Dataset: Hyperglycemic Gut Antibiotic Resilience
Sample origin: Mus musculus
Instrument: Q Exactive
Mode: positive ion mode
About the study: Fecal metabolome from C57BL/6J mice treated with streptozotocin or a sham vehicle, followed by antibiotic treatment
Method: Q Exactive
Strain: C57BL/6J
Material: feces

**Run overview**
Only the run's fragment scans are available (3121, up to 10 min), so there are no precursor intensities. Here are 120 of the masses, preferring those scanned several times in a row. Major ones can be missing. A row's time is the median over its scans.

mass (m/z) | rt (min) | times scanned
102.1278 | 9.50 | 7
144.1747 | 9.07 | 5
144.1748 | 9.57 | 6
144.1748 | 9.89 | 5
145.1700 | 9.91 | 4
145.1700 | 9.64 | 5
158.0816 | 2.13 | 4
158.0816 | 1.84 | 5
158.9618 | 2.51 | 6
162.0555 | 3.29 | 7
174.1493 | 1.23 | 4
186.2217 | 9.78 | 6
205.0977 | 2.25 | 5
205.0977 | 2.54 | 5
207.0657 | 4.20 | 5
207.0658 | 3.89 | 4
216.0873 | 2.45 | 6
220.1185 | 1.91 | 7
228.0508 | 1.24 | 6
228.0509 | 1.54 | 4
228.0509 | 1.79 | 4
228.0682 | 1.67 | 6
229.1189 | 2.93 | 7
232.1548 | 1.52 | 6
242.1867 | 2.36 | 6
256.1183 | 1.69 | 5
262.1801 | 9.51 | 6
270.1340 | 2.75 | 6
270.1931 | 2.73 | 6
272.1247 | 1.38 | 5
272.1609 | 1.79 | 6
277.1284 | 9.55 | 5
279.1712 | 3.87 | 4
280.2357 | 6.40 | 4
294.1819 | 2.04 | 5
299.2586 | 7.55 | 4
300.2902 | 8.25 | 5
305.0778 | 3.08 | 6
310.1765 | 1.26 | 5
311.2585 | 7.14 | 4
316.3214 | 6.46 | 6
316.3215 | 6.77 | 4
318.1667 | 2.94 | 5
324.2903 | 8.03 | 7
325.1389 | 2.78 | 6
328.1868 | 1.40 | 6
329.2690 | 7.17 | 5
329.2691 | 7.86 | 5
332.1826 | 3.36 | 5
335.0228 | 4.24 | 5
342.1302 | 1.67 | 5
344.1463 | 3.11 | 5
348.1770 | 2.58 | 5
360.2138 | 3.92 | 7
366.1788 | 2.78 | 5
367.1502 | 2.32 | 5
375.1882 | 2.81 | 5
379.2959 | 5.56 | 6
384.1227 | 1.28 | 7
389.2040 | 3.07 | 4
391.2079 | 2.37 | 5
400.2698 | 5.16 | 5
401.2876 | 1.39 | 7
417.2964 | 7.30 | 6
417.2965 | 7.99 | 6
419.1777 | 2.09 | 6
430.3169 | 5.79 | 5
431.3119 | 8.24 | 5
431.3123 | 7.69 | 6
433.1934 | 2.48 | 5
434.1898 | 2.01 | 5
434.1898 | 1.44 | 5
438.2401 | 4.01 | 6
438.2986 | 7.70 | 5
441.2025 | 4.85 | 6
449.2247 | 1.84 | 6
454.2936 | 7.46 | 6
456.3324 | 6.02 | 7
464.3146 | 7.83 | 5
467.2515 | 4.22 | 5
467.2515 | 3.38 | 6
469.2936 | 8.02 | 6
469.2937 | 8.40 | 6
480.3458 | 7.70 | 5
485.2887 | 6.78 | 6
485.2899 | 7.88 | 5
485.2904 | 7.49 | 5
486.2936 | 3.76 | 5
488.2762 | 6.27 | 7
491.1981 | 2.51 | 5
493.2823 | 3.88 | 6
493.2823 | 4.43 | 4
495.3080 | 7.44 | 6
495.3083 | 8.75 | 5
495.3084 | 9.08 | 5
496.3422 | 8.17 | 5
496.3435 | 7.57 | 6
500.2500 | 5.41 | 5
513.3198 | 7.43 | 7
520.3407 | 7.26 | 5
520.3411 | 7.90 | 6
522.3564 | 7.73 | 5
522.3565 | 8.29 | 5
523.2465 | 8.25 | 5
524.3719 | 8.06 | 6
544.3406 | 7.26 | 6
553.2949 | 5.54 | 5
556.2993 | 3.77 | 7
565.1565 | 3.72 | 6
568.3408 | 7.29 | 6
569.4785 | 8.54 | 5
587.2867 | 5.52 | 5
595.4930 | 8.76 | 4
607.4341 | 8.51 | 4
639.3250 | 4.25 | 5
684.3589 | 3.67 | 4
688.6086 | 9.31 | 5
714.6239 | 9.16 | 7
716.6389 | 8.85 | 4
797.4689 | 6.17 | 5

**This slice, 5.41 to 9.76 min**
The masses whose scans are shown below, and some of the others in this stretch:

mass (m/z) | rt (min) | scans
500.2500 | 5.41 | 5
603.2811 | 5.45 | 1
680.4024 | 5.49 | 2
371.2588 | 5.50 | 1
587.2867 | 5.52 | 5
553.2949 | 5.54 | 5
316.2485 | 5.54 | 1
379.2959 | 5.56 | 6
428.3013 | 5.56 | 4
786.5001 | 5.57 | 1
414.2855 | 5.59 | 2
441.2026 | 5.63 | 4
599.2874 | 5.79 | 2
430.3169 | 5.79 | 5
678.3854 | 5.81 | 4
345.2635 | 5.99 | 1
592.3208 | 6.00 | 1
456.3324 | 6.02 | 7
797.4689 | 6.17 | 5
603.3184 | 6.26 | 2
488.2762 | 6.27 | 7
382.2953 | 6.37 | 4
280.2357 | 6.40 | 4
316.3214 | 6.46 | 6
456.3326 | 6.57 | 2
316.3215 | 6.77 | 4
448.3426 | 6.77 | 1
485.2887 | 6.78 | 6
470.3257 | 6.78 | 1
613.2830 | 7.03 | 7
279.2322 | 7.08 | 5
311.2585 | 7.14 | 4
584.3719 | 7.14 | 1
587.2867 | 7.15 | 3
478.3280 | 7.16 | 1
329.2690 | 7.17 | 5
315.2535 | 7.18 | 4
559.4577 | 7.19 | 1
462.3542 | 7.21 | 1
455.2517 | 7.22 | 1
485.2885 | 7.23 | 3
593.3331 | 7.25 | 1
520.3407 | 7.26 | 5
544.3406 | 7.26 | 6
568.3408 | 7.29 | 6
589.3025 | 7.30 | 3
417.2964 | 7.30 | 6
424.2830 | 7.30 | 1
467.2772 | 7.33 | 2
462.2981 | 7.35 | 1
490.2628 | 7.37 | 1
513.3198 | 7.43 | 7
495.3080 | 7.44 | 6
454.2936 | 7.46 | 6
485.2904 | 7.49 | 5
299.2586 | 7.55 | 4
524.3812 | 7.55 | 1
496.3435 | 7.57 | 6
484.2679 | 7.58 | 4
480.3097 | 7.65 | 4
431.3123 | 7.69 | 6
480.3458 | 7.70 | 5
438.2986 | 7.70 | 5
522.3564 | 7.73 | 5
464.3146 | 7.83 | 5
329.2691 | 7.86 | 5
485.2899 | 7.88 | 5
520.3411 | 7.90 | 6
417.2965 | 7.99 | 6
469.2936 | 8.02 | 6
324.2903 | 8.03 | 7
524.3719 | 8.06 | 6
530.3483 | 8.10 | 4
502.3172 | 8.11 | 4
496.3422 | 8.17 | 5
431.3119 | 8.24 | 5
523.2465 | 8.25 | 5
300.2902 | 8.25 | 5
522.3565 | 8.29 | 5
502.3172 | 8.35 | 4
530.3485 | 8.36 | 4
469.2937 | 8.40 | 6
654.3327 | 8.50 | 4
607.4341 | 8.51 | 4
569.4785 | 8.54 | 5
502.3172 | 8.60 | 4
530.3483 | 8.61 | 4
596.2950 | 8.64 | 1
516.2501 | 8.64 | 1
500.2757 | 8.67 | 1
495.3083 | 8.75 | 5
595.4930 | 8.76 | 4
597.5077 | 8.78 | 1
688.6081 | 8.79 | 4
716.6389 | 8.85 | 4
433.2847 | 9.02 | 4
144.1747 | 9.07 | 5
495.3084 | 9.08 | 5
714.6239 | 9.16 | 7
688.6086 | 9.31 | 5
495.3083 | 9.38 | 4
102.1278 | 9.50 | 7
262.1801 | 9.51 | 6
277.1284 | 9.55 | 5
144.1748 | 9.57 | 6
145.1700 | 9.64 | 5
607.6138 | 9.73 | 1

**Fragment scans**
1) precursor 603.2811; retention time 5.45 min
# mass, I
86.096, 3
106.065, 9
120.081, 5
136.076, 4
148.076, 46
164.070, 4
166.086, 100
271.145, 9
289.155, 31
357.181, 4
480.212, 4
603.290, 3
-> Fragments with one fitting formula: 106.065 C7H8N+. Tentative formulas, best first: C33H39N4O7+ 0.09. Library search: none.

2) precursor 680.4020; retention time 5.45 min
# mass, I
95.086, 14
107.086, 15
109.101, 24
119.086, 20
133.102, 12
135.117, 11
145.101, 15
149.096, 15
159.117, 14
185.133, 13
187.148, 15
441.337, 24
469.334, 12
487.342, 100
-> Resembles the [M+NH4]+ spectrum of 3-(Hexopyranosyloxy)-2,6,23-trihydroxyolean-12-en-28-oic acid (CC1(C)CCC2(C(=O)O)CCC3(C)C(=CCC4C5(C)CC(O)C(OC6OC(CO)C(O)C(O)C6O)C(C)(CO)C5C(O)CC43C)C2C1, m/z 684.4317); the precursor differs by -H4. Likely C36H54O11, observed as [M+NH4]+. Likely change: four fewer hydrogens (two more double bonds or rings). The scaffold is a hypothesis.
Peaks: 487.342 = C30H47O5+; 469.334 = C33H43NO+•; 441.337 = C29H45O3+; 187.148 = C14H19+; 185.133 = C14H17+; 159.117 = C12H15+; 145.101 = C11H13+; 135.117 = C10H15+; 133.102 = C10H13+; 119.086 = C9H11+; 109.101 = C8H13+; 107.086 = C8H11+; 95.086 = C7H11+

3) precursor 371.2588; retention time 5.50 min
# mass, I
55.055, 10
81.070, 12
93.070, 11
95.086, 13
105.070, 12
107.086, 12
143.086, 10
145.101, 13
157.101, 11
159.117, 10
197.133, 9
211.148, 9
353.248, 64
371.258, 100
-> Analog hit: ChenoDeoxyCholic acid | CC(CCC(=O)O)C1CCC2C3C(O)CC4CC(O)CCC4(C)C3CCC12C | [M+H-H2O]+ | delta -4.0313 | -H4. Ion formula C24H35O3+. The scaffold is a hypothesis.
Peaks: 371.258 = C24H35O3+ (precursor); 353.248 = C24H33O2+ (H2O lost); 211.148 = C16H19+; 197.133 = C15H17+; 159.117 = C12H15+; 157.101 = C12H13+; 145.101 = C11H13+; 143.086 = C11H11+; 107.086 = C8H11+; 105.070 = C8H9+; 95.086 = C7H11+; 93.070 = C7H9+; 81.070 = C6H9+; 55.055 = C4H7+

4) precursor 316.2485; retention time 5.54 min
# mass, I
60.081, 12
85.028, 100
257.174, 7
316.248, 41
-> C17H33NO4, seen as [M+H]+: CAR 10:0.
Peaks: 316.248 = C17H34NO4+ (precursor); 257.174 = C14H25O4+ (C3H9N lost); 85.028 = C4H5O2+; 60.081 = C3H10N+

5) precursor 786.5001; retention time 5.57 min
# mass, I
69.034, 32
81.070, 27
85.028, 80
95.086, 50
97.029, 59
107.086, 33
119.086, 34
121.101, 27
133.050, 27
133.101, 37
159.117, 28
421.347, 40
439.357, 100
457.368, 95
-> Likely formula C41H68O13 ([M+NH4]+, ion C41H72NO13+). Confidence 0.97.
Peaks: 457.368 = C30H49O3+; 439.357 = C30H47O2+; 421.347 = C30H45O+; 159.117 = C12H15+; 133.101 = C10H13+; 133.050 = C5H9O4+; 121.101 = C9H13+; 119.086 = C9H11+; 107.086 = C8H11+; 97.029 = C5H5O2+; 95.086 = C7H11+; 85.028 = C4H5O2+; 81.070 = C6H9+; 69.034 = C4H5O+

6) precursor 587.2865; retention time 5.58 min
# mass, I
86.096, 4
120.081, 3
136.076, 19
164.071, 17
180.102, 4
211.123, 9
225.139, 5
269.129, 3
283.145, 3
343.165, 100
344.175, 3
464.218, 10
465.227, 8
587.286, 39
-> [M+H]+ of C33H38N4O6; best candidate, uncertain: Phycourobilin, C=CC1=C(C)C(CC2=NC(=Cc3[nH]c(CC4NC(=O)C(C)=C4C=C)c(C)c3CCC(=O)O)C(CCC(=O)O)=C2C)NC1=O. Confidence 0.61.
Peaks: 587.286 = C33H39N4O6+ (precursor); 465.227 = C28H33O6+; 464.218 = C26H30N3O5+; 343.165 = C19H23N2O4+; 225.139 = C15H17N2+; 211.123 = C14H15N2+; 180.102 = C10H14NO2+; 164.071 = C9H10NO2+; 136.076 = C8H10NO+
Structure candidates for C33H38N4O6 [M+H]+, most likely first: 0.61 Phycourobilin, C=CC1=C(C)C(CC2=NC(=Cc3[nH]c(CC4NC(=O)C(C)=C4C=C)c(C)c3CCC(=O)O)C(CCC(=O)O)=C2C)NC1=O; 0.39 not listed

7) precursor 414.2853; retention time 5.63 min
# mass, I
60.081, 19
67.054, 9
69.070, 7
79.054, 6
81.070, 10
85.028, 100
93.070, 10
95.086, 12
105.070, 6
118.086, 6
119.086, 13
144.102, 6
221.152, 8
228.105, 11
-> CAR 15:2;O2, C22H39NO6, [M+H]+; acylcarnitine by its class-specific fragments.
Peaks: 144.102 = C7H14NO2+; 119.086 = C9H11+; 118.086 = C5H12NO2+; 105.070 = C8H9+; 95.086 = C7H11+; 93.070 = C7H9+; 85.028 = C4H5O2+; 81.070 = C6H9+; 79.054 = C6H7+; 69.070 = C5H9+; 67.054 = C5H7+; 60.081 = C3H10N+

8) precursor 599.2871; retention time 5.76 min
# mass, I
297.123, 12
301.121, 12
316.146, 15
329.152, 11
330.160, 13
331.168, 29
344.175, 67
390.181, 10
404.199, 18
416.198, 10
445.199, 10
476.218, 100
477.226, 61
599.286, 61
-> Likely formula C34H38N4O6 ([M+H]+, ion C34H39N4O6+). Confidence 0.87. Likely class: Tetrapyrroles and derivatives.
Peaks: 599.286 = C34H39N4O6+ (precursor); 477.226 = C29H33O6+; 476.218 = C27H30N3O5+; 445.199 = C26H27N3O4+•; 416.198 = C25H26N3O3+; 390.181 = C23H24N3O3+; 344.175 = C22H22N3O+; 331.168 = C21H21N3O+•; 330.160 = C21H20N3O+; 329.152 = C21H19N3O+•; 301.121 = C19H15N3O+•; 297.123 = C17H17N2O3+

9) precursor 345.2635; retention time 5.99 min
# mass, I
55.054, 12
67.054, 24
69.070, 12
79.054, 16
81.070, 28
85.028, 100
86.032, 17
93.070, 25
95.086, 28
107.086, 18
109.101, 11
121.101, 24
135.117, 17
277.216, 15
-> Likely formula C19H36O5 ([M+H]+, ion C19H37O5+). Confidence 0.92.
Peaks: 277.216 = C18H29O2+; 135.117 = C10H15+; 121.101 = C9H13+; 109.101 = C8H13+; 107.086 = C8H11+; 95.086 = C7H11+; 93.070 = C7H9+; 85.028 = C4H5O2+; 81.070 = C6H9+; 79.054 = C6H7+; 69.070 = C5H9+; 67.054 = C5H7+; 55.054 = C4H7+

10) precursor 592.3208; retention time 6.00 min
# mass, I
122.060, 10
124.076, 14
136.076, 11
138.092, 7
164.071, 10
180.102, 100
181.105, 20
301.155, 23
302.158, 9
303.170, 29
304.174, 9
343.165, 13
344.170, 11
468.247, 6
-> Fragments with one fitting formula: 138.092 C8H12NO+, 136.076 C8H10NO+, 124.076 C7H10NO+, 122.060 C7H8NO+. No formula scored well. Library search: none.

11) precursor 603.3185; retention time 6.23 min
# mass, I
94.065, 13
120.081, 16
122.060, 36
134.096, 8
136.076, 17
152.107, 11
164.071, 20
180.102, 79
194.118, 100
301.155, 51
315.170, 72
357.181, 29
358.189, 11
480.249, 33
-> Likely formula C34H42N4O6 ([M+H]+, ion C34H43N4O6+). Confidence 0.88.
Peaks: 480.249 = C27H34N3O5+; 358.189 = C20H26N2O4+•; 357.181 = C20H25N2O4+; 315.170 = C18H23N2O3+; 301.155 = C17H21N2O3+; 194.118 = C11H16NO2+; 180.102 = C10H14NO2+; 164.071 = C9H10NO2+; 152.107 = C9H14NO+; 136.076 = C8H10NO+; 134.096 = C9H12N+; 122.060 = C7H8NO+; 120.081 = C8H10N+; 94.065 = C6H8N+
Structure candidates for C34H42N4O6 [M+H]+, most likely first: 0.06 C=CC1=C(C)C(Cc2[nH]c(Cc3[nH]c(CC4NC(=O)C(C)=C4C=C)c(C)c3CCC(=O)O)c(CCC(=O)OC)c2C)NC1=O (in silico); 0.05 C=CC1=C(C)C(Cc2[nH]c(Cc3[nH]c(CC4NC(=O)C(C)=C4C=C)c(C)c3CCC(=O)OC)c(CCC(=O)O)c2C)NC1=O (in silico); 0.03 C=CC1=C(C)C(Cc2[nH]c(Cc3[nH]c(CC4NC(=O)C(C=C)=C4C)c(C)c3CCC(=O)OC)c(CCC(=O)O)c2C)NC1=O (in silico); 0.86 not listed

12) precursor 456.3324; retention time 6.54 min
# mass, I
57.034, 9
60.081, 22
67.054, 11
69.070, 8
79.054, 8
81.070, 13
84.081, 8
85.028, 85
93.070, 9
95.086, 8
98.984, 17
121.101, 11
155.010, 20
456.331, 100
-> Level 3: CAR 18:2;O2 | C25H45NO6 | [M+H]+.
Peaks: 456.331 = C25H46NO6+ (precursor); 121.101 = C9H13+; 95.086 = C7H11+; 93.070 = C7H9+; 85.028 = C4H5O2+; 84.081 = C5H10N+; 81.070 = C6H9+; 79.054 = C6H7+; 69.070 = C5H9+; 67.054 = C5H7+; 60.081 = C3H10N+; 57.034 = C3H5O+

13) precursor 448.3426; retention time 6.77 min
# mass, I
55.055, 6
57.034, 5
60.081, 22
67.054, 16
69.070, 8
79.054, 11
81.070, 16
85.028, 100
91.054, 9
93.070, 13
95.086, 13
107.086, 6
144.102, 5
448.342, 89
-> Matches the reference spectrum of CAR 20:4: C27H45NO4, ion [M+H]+.
Peaks: 448.342 = C27H46NO4+ (precursor); 144.102 = C7H14NO2+; 107.086 = C8H11+; 95.086 = C7H11+; 93.070 = C7H9+; 91.054 = C7H7+; 85.028 = C4H5O2+; 81.070 = C6H9+; 79.054 = C6H7+; 69.070 = C5H9+; 67.054 = C5H7+; 60.081 = C3H10N+; 57.034 = C3H5O+; 55.055 = C4H7+

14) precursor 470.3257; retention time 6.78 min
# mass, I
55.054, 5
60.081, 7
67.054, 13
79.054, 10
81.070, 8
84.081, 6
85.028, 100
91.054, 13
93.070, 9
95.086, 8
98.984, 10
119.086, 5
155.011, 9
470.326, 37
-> Comes out with scan 13, and together they fit one molecule, C27H45NO4, as [M+H]+ there and [M+Na]+ here. From this scan alone: Ion formula probably C29H44NO4+. A better scan would help confirm this. Confidence 0.85.
Peaks: 470.326 = C29H44NO4+ (precursor); 119.086 = C9H11+; 95.086 = C7H11+; 93.070 = C7H9+; 91.054 = C7H7+; 85.028 = C4H5O2+; 84.081 = C5H10N+; 81.070 = C6H9+; 79.054 = C6H7+; 67.054 = C5H7+; 60.081 = C3H10N+; 55.054 = C4H7+

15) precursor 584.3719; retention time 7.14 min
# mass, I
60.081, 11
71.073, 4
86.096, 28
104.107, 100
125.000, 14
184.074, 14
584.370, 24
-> Ion formula probably C31H55NO7P+. Confidence 0.78. Likely class: Glycerophospholipids.
Peaks: 584.370 = C31H55NO7P+ (precursor); 184.074 = C5H15NO4P+; 125.000 = C2H6O4P+; 104.107 = C5H14NO+; 86.096 = C5H12N+; 60.081 = C3H10N+

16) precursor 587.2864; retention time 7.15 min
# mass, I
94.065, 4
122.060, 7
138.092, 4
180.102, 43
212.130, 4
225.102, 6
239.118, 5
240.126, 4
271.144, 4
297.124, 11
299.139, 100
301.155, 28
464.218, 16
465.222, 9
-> Likely formula C33H38N4O6 ([M+H]+, ion C33H39N4O6+). Confidence 0.81.
Peaks: 464.218 = C26H30N3O5+; 301.155 = C17H21N2O3+; 299.139 = C17H19N2O3+; 297.124 = C17H17N2O3+; 239.118 = C15H15N2O+; 225.102 = C14H13N2O+; 180.102 = C10H14NO2+; 122.060 = C7H8NO+
Structure candidates for C33H38N4O6 [M+H]+, most likely first: 0.46 C=CC1=C(C)C(=Cc2[nH]c(Cc3[nH]c(CC4NC(=O)C(C)=C4C=C)c(C)c3CCC(=O)O)c(CCC(=O)O)c2C)NC1=O; 0.04 C=CC1=C(C)C(=Cc2[nH]c(Cc3[nH]c(CC4NC(=O)C(C)=C4C=C)c(C)c3CCOC=O)c(CCC(=O)O)c2C)NC1=O; 0.03 C=CC1=C(C)C(Cc2[nH]c(C3CC(=O)c4c3[nH]c(Cc3[nH]c(C=O)c(C)c3CCO)c4C)c(CCC(=O)O)c2C)NC1=O; 0.47 not listed

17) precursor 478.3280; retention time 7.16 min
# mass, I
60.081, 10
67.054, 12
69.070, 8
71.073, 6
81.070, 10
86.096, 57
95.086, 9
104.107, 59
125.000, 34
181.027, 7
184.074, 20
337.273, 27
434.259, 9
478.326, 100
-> Fragments with one fitting formula: 104.107 C5H14NO+, 95.086 C7H11+, 86.096 C5H12N+, 81.070 C6H9+, 69.070 C5H9+, 67.054 C5H7+, 60.081 C3H10N+. Possible markers: 104.107 (choline). Tentative formulas, best first: C24H49NO6P+ 0.18. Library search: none.

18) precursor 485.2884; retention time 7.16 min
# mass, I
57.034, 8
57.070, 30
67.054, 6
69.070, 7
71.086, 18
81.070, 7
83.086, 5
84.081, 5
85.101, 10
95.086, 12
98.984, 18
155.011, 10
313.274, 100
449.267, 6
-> Tentatively the lipid LPG 16:0 (C22H45O9P, [M+H]+). Confidence 0.67.
Peaks: 449.267 = C22H42O7P+ (2 H2O lost); 313.274 = C19H37O3+; 155.011 = C3H8O5P+; 98.984 = H4O4P+; 95.086 = C7H11+; 85.101 = C6H13+; 83.086 = C6H11+; 81.070 = C6H9+; 71.086 = C5H11+; 69.070 = C5H9+; 67.054 = C5H7+; 57.070 = C4H9+; 57.034 = C3H5O+

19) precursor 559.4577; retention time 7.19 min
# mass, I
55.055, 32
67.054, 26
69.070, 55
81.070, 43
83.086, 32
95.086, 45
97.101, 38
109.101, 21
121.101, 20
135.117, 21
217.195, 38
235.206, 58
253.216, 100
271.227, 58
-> Fragments with one fitting formula: 135.117 C10H15+, 121.101 C9H13+, 109.101 C8H13+, 97.101 C7H13+, 95.086 C7H11+, 83.086 C6H11+, 81.070 C6H9+, 69.070 C5H9+, 67.054 C5H7+, 55.055 C4H7+. No formula scored well. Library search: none.

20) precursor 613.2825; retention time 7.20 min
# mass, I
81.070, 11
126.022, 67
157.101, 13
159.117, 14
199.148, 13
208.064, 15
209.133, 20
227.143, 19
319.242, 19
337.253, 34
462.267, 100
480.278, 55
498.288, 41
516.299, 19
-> The ion is C26H49N2O10S2+. Confidence 0.97.
Peaks: 516.299 = C26H46NO7S+ (H3NO3S lost); 227.143 = C16H19O+; 208.064 = C7H14NO4S+; 199.148 = C15H19+; 159.117 = C12H15+; 157.101 = C12H13+; 126.022 = C2H8NO3S+; 81.070 = C6H9+

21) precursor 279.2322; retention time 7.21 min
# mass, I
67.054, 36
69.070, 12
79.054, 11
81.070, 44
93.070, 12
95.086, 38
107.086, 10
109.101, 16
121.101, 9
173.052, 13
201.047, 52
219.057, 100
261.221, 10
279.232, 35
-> The ion is C18H31O2+. Confidence 1.00.
Peaks: 279.232 = C18H31O2+ (precursor); 261.221 = C18H29O+ (H2O lost); 121.101 = C9H13+; 109.101 = C8H13+; 107.086 = C8H11+; 95.086 = C7H11+; 93.070 = C7H9+; 81.070 = C6H9+; 79.054 = C6H7+; 69.070 = C5H9+; 67.054 = C5H7+

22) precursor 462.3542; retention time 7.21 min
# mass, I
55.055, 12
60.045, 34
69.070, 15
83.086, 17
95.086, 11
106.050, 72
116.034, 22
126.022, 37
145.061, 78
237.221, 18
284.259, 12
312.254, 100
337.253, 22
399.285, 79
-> Fragments with one fitting formula: 145.061 C5H9N2O3+, 116.034 C4H6NO3+, 106.050 C3H8NO3+, 95.086 C7H11+, 83.086 C6H11+, 69.070 C5H9+, 60.045 C2H6NO+, 55.055 C4H7+. Tentative formulas, best first: C23H48N3O6+ 0.32. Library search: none.

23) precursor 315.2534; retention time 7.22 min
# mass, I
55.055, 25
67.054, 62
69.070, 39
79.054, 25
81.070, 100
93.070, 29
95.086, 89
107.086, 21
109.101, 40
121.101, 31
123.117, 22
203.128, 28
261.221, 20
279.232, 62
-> Tentatively the lipid FA 18:1;O2 (C18H34O4, [M+H]+). Confidence 0.55.
Peaks: 279.232 = C18H31O2+ (2 H2O lost); 261.221 = C18H29O+ (3 H2O lost); 203.128 = C10H19O4+; 123.117 = C9H15+; 121.101 = C9H13+; 109.101 = C8H13+; 107.086 = C8H11+; 95.086 = C7H11+; 93.070 = C7H9+; 81.070 = C6H9+; 79.054 = C6H7+; 69.070 = C5H9+; 67.054 = C5H7+; 55.055 = C4H7+

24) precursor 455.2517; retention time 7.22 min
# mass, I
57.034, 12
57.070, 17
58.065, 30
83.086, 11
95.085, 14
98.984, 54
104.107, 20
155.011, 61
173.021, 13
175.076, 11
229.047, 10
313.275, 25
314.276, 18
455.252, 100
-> Likely formula C21H40N2O6 ([M+K]+, ion C21H40KN2O6+). Another ion of the same compound would help confirm this. Confidence 0.70.
Peaks: 455.252 = C21H40KN2O6+ (precursor); 229.047 = C8H14KO5+; 175.076 = C11H11O2+; 173.021 = C5H10KO4+; 155.011 = C5H8KO3+; 104.107 = C5H14NO+; 98.984 = C2H4KO2+; 95.085 = C7H11+; 83.086 = C6H11+; 58.065 = C3H8N+; 57.070 = C4H9+; 57.034 = C3H5O+

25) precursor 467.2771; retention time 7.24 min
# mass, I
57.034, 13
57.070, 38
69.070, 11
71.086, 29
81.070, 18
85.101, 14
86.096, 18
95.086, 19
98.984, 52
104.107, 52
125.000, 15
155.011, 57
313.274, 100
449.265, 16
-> Neutral losses: H2O to 449.265. Fragments with one fitting formula: 104.107 C5H14NO+, 95.086 C7H11+, 86.096 C5H12N+, 85.101 C6H13+, 81.070 C6H9+, 71.086 C5H11+, 69.070 C5H9+, 57.070 C4H9+, 57.034 C3H5O+. Possible markers: 104.107 (choline). No formula scored well. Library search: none.

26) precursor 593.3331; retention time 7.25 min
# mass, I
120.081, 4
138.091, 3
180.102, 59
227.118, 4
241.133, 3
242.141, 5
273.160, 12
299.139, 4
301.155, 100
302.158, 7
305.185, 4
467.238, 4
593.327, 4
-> Likely formula C33H44N4O6 ([M+H]+, ion C33H45N4O6+). Confidence 0.86.
Peaks: 593.327 = C33H45N4O6+ (precursor); 305.185 = C17H25N2O3+; 301.155 = C17H21N2O3+; 299.139 = C17H19N2O3+; 273.160 = C16H21N2O2+; 180.102 = C10H14NO2+

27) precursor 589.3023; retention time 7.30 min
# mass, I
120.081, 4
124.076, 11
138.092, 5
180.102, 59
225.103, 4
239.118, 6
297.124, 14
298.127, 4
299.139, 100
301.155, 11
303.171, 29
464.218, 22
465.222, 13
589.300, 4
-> Tentatively C=CC1=C(C)C(Cc2[nH]c(Cc3[nH]c(C=C4NC(=O)C(C)=C4CC)c(C)c3CCC(=O)O)c(CCC(=O)O)c2C)NC1=O or a related isomer (C33H40N4O6, [M+H]+). Confidence 0.51.
Peaks: 589.300 = C33H41N4O6+ (precursor); 464.218 = C26H30N3O5+; 303.171 = C17H23N2O3+; 301.155 = C17H21N2O3+; 299.139 = C17H19N2O3+; 297.124 = C17H17N2O3+; 239.118 = C15H15N2O+; 225.103 = C14H13N2O+; 180.102 = C10H14NO2+; 138.092 = C8H12NO+; 124.076 = C7H10NO+

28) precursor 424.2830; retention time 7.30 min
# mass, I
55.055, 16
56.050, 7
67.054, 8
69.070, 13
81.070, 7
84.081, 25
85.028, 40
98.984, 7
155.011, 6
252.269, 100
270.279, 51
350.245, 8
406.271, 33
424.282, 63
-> Tentatively the lipid LPE O-15:1 (C20H42NO6P, [M+H]+). Confidence 0.68.
Peaks: 424.282 = C20H43NO6P+ (precursor); 406.271 = C20H41NO5P+ (H2O lost); 350.245 = C17H37NO4P+ (C3H6O2 lost); 270.279 = C17H36NO+; 252.269 = C17H34N+; 155.011 = C3H8O5P+; 98.984 = H4O4P+; 85.028 = C4H5O2+; 84.081 = C5H10N+; 81.070 = C6H9+; 69.070 = C5H9+; 67.054 = C5H7+; 56.050 = C3H6N+; 55.055 = C4H7+

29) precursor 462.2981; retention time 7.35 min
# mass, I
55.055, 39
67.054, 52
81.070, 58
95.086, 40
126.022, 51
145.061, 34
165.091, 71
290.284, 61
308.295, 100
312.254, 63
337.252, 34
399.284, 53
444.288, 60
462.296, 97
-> Ion formula probably C23H45NO6P+. Another ion of the same compound would help confirm this. Confidence 0.56.
Peaks: 462.296 = C23H45NO6P+ (precursor); 444.288 = C23H43NO5P+ (H2O lost); 312.254 = C18H34NO3+; 308.295 = C20H38NO+; 290.284 = C20H36N+; 165.091 = C10H13O2+; 95.086 = C7H11+; 81.070 = C6H9+; 67.054 = C5H7+; 55.055 = C4H7+

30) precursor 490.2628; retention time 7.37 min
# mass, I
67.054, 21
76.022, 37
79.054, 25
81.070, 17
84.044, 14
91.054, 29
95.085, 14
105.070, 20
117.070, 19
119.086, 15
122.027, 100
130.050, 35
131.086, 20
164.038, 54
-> Tentative formulas, best first: C27H40NO5S+ 0.84. Assuming C27H40NO5S+: assigned ions: 164.038 C5H10NO3S+, 131.086 C10H11+, 130.050 C5H8NO3+, 122.027 C3H8NO2S+, 119.086 C9H11+, 117.070 C9H9+, 105.070 C8H9+, 95.085 C7H11+, 91.054 C7H7+, 84.044 C4H6NO+, 81.070 C6H9+, 79.054 C6H7+, 76.022 C2H6NS+, 67.054 C5H7+. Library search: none.

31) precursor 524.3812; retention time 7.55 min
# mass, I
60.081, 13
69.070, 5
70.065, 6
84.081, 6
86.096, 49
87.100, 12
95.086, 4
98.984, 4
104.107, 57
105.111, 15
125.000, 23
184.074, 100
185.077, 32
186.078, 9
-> Fragments with one fitting formula: 104.107 C5H14NO+, 86.096 C5H12N+, 84.081 C5H10N+, 70.065 C4H8N+, 60.081 C3H10N+. Possible markers: 104.107 (choline). No formula scored well. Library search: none.

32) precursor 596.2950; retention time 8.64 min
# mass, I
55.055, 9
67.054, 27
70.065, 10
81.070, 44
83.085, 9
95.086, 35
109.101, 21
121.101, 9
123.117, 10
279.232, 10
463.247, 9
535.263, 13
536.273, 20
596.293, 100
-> Neutral losses: C2H4O2 to 536.273. Fragments with one fitting formula: 123.117 C9H15+, 121.101 C9H13+, 109.101 C8H13+, 95.086 C7H11+, 83.085 C6H11+, 81.070 C6H9+, 70.065 C4H8N+, 67.054 C5H7+, 55.055 C4H7+. Possible markers: 70.065 (proline immonium). No formula scored well. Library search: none.

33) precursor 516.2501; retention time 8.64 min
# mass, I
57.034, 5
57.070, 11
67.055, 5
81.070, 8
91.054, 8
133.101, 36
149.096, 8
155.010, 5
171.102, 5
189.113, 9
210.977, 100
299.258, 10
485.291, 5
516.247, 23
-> Fragments with one fitting formula: 149.096 C10H13O+, 133.101 C10H13+, 91.054 C7H7+, 81.070 C6H9+, 57.070 C4H9+. No formula scored well. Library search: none.

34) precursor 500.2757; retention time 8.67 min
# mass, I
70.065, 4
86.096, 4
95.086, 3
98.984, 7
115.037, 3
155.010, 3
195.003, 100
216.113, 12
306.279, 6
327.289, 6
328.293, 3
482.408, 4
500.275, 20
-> Likely formula C23H44NO7P ([M+Na]+, ion C23H44NNaO7P+). Confidence 0.93. Likely class: Glycerophospholipids.
Peaks: 500.275 = C23H44NNaO7P+ (precursor); 327.289 = C20H39O3+; 306.279 = C20H36NO+; 195.003 = C3H9NaO6P+; 70.065 = C4H8N+
Structure candidates for C23H44NO7P [M+Na]+, most likely first: 0.24 GP-NAE 18:2, CCCCCC=CCC=CCCCCCCCC(=O)NCCOP(=O)(O)OCC(O)CO; 0.76 not listed

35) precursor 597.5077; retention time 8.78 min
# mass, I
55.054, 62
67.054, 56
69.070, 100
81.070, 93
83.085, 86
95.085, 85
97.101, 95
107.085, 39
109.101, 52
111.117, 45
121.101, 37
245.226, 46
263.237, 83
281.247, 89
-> Fragments with one fitting formula: 121.101 C9H13+, 111.117 C8H15+, 109.101 C8H13+, 107.085 C8H11+, 97.101 C7H13+, 95.085 C7H11+, 83.085 C6H11+, 81.070 C6H9+, 69.070 C5H9+, 67.054 C5H7+, 55.054 C4H7+. No formula scored well. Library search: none.

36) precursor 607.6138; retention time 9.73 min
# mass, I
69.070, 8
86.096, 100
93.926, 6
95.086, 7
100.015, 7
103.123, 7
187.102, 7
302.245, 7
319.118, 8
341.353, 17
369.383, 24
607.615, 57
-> Likely formula C39H78N2O2 ([M+H]+, ion C39H79N2O2+). Confidence 0.75.
Peaks: 607.615 = C39H79N2O2+ (precursor); 369.383 = C23H49N2O+; 341.353 = C21H45N2O+; 103.123 = C5H15N2+; 95.086 = C7H11+; 86.096 = C5H12N+; 69.070 = C5H9+
Structure candidates for C39H78N2O2 [M+H]+, most likely first: 0.17 CCCCCCCCCCCCCCCCCC(=O)NCCCCCNC(=O)CCCCCCCCCCCCCCC (in silico); 0.83 not listed

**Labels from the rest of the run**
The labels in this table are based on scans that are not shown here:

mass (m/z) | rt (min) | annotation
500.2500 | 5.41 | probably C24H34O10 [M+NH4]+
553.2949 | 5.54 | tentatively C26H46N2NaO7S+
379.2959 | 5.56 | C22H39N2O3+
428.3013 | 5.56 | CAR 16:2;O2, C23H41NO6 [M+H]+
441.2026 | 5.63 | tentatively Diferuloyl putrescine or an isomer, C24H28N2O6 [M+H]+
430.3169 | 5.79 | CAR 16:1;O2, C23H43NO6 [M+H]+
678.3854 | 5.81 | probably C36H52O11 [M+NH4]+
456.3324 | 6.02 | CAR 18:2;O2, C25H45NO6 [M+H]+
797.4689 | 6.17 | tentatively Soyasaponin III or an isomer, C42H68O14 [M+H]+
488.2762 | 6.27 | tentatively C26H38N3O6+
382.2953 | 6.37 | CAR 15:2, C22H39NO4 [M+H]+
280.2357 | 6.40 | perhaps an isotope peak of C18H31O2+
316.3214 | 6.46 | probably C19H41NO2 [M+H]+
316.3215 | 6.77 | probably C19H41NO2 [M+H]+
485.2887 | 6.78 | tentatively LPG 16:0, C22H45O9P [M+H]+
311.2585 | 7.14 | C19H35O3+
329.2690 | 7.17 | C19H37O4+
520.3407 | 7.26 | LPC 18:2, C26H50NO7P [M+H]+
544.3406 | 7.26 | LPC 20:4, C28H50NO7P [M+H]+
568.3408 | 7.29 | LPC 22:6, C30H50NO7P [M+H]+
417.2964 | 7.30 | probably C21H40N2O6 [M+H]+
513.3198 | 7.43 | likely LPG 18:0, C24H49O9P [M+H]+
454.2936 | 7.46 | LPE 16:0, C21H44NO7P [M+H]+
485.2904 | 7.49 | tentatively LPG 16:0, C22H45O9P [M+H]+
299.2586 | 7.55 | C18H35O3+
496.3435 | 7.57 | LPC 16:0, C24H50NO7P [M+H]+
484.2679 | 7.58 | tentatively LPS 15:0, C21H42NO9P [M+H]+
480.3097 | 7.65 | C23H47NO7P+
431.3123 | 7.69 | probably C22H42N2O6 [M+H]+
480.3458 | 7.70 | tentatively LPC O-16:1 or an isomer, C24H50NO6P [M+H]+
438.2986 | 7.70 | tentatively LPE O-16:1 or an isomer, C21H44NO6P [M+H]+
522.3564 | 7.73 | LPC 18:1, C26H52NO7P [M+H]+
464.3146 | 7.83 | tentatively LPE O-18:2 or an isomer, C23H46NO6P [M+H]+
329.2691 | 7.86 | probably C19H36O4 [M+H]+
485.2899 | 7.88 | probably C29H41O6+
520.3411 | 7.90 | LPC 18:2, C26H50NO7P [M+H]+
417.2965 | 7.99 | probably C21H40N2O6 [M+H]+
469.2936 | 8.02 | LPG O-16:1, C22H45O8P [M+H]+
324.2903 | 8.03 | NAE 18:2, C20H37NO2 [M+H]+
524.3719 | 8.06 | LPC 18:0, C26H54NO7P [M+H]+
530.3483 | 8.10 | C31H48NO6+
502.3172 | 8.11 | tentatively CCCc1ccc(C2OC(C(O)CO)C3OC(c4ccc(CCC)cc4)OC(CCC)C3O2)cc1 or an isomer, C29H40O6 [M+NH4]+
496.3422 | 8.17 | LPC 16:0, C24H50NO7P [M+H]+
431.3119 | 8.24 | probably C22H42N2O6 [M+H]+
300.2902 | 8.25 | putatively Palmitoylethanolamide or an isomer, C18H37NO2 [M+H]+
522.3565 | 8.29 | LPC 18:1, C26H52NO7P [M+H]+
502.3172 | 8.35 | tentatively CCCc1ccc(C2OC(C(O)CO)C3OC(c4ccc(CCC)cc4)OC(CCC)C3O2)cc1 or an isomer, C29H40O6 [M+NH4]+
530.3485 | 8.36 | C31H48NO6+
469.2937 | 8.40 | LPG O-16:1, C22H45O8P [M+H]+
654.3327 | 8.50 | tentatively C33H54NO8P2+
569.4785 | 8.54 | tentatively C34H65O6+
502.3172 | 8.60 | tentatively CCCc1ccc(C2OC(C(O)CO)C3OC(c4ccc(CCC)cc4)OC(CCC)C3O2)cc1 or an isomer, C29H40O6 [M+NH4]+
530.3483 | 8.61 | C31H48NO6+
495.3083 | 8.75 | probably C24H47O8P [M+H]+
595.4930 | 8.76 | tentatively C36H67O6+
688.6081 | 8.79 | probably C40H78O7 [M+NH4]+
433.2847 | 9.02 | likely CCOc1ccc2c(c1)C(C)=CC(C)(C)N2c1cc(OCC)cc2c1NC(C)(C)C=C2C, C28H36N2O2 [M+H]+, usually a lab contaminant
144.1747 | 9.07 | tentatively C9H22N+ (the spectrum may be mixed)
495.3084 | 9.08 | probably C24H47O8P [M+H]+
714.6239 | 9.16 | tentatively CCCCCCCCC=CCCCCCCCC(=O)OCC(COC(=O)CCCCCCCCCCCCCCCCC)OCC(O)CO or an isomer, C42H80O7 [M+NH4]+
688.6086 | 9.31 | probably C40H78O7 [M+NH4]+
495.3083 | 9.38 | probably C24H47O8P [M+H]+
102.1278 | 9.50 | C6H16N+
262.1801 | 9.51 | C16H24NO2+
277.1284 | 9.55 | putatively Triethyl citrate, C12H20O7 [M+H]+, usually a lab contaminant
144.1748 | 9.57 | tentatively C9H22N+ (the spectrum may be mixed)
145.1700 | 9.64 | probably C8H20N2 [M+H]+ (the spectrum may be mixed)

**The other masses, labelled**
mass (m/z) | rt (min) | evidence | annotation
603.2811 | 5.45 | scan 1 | unknown
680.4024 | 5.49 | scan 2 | probably C36H54O11 [M+NH4]+
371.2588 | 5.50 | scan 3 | C24H35O3+
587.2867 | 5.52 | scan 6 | tentatively Phycourobilin, C33H38N4O6 [M+H]+
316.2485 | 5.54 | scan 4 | putatively CAR 10:0, C17H33NO4 [M+H]+
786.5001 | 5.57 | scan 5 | probably C41H68O13 [M+NH4]+
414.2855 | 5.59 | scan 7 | CAR 15:2;O2, C22H39NO6 [M+H]+
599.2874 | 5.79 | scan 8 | probably C34H38N4O6 [M+H]+
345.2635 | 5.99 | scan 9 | probably C19H36O5 [M+H]+
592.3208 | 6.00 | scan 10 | unknown
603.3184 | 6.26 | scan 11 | probably C34H42N4O6 [M+H]+
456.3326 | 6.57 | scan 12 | CAR 18:2;O2, C25H45NO6 [M+H]+
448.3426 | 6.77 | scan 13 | putatively CAR 20:4, C27H45NO4 [M+H]+
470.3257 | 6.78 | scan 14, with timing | tentatively C29H44NO4+, though it may just be [M+Na]+ of the molecule that gives 448.3426 (putatively CAR 20:4)
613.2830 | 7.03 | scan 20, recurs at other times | C26H49N2O10S2+ (perhaps background, or a peak's tail)
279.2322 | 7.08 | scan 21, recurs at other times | C18H31O2+ (perhaps background, or a peak's tail)
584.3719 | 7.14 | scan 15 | tentatively C31H55NO7P+
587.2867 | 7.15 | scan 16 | probably C33H38N4O6 [M+H]+
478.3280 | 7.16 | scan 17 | unknown
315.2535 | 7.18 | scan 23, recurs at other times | tentatively FA 18:1;O2, C18H34O4 [M+H]+ (perhaps background, or a peak's tail)
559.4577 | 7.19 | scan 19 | unknown
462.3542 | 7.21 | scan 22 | unknown
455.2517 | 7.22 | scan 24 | probably C21H40N2O6 [M+K]+
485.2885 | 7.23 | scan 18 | tentatively LPG 16:0, C22H45O9P [M+H]+
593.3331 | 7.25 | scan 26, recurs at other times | probably C33H44N4O6 [M+H]+ (perhaps background, or a peak's tail)
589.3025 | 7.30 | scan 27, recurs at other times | tentatively C=CC1=C(C)C(Cc2[nH]c(Cc3[nH]c(C=C4NC(=O)C(C)=C4CC)c(C)c3CCC(=O)O)c(CCC(=O)O)c2C)NC1=O or an isomer, C33H40N4O6 [M+H]+ (perhaps background, or a peak's tail)
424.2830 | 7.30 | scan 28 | tentatively LPE O-15:1, C20H42NO6P [M+H]+
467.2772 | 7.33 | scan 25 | unknown
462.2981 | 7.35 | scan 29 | tentatively C23H45NO6P+
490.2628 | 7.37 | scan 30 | unknown
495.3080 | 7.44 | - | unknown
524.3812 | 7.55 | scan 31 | unknown
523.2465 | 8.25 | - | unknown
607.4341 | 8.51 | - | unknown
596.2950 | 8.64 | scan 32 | unknown
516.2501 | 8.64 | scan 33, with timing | probably [M+K]+ of the molecule that gives 500.2757 (C23H44NO7P)
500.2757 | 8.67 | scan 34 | probably C23H44NO7P [M+Na]+
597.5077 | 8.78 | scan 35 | unknown
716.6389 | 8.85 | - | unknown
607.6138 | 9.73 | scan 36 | probably C39H78N2O2 [M+H]+

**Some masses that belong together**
- At 8.67 min, 2 masses probably come from one molecule, C23H44NO7P: 500.2757 [M+Na]+ and 516.2501 [M+K]+.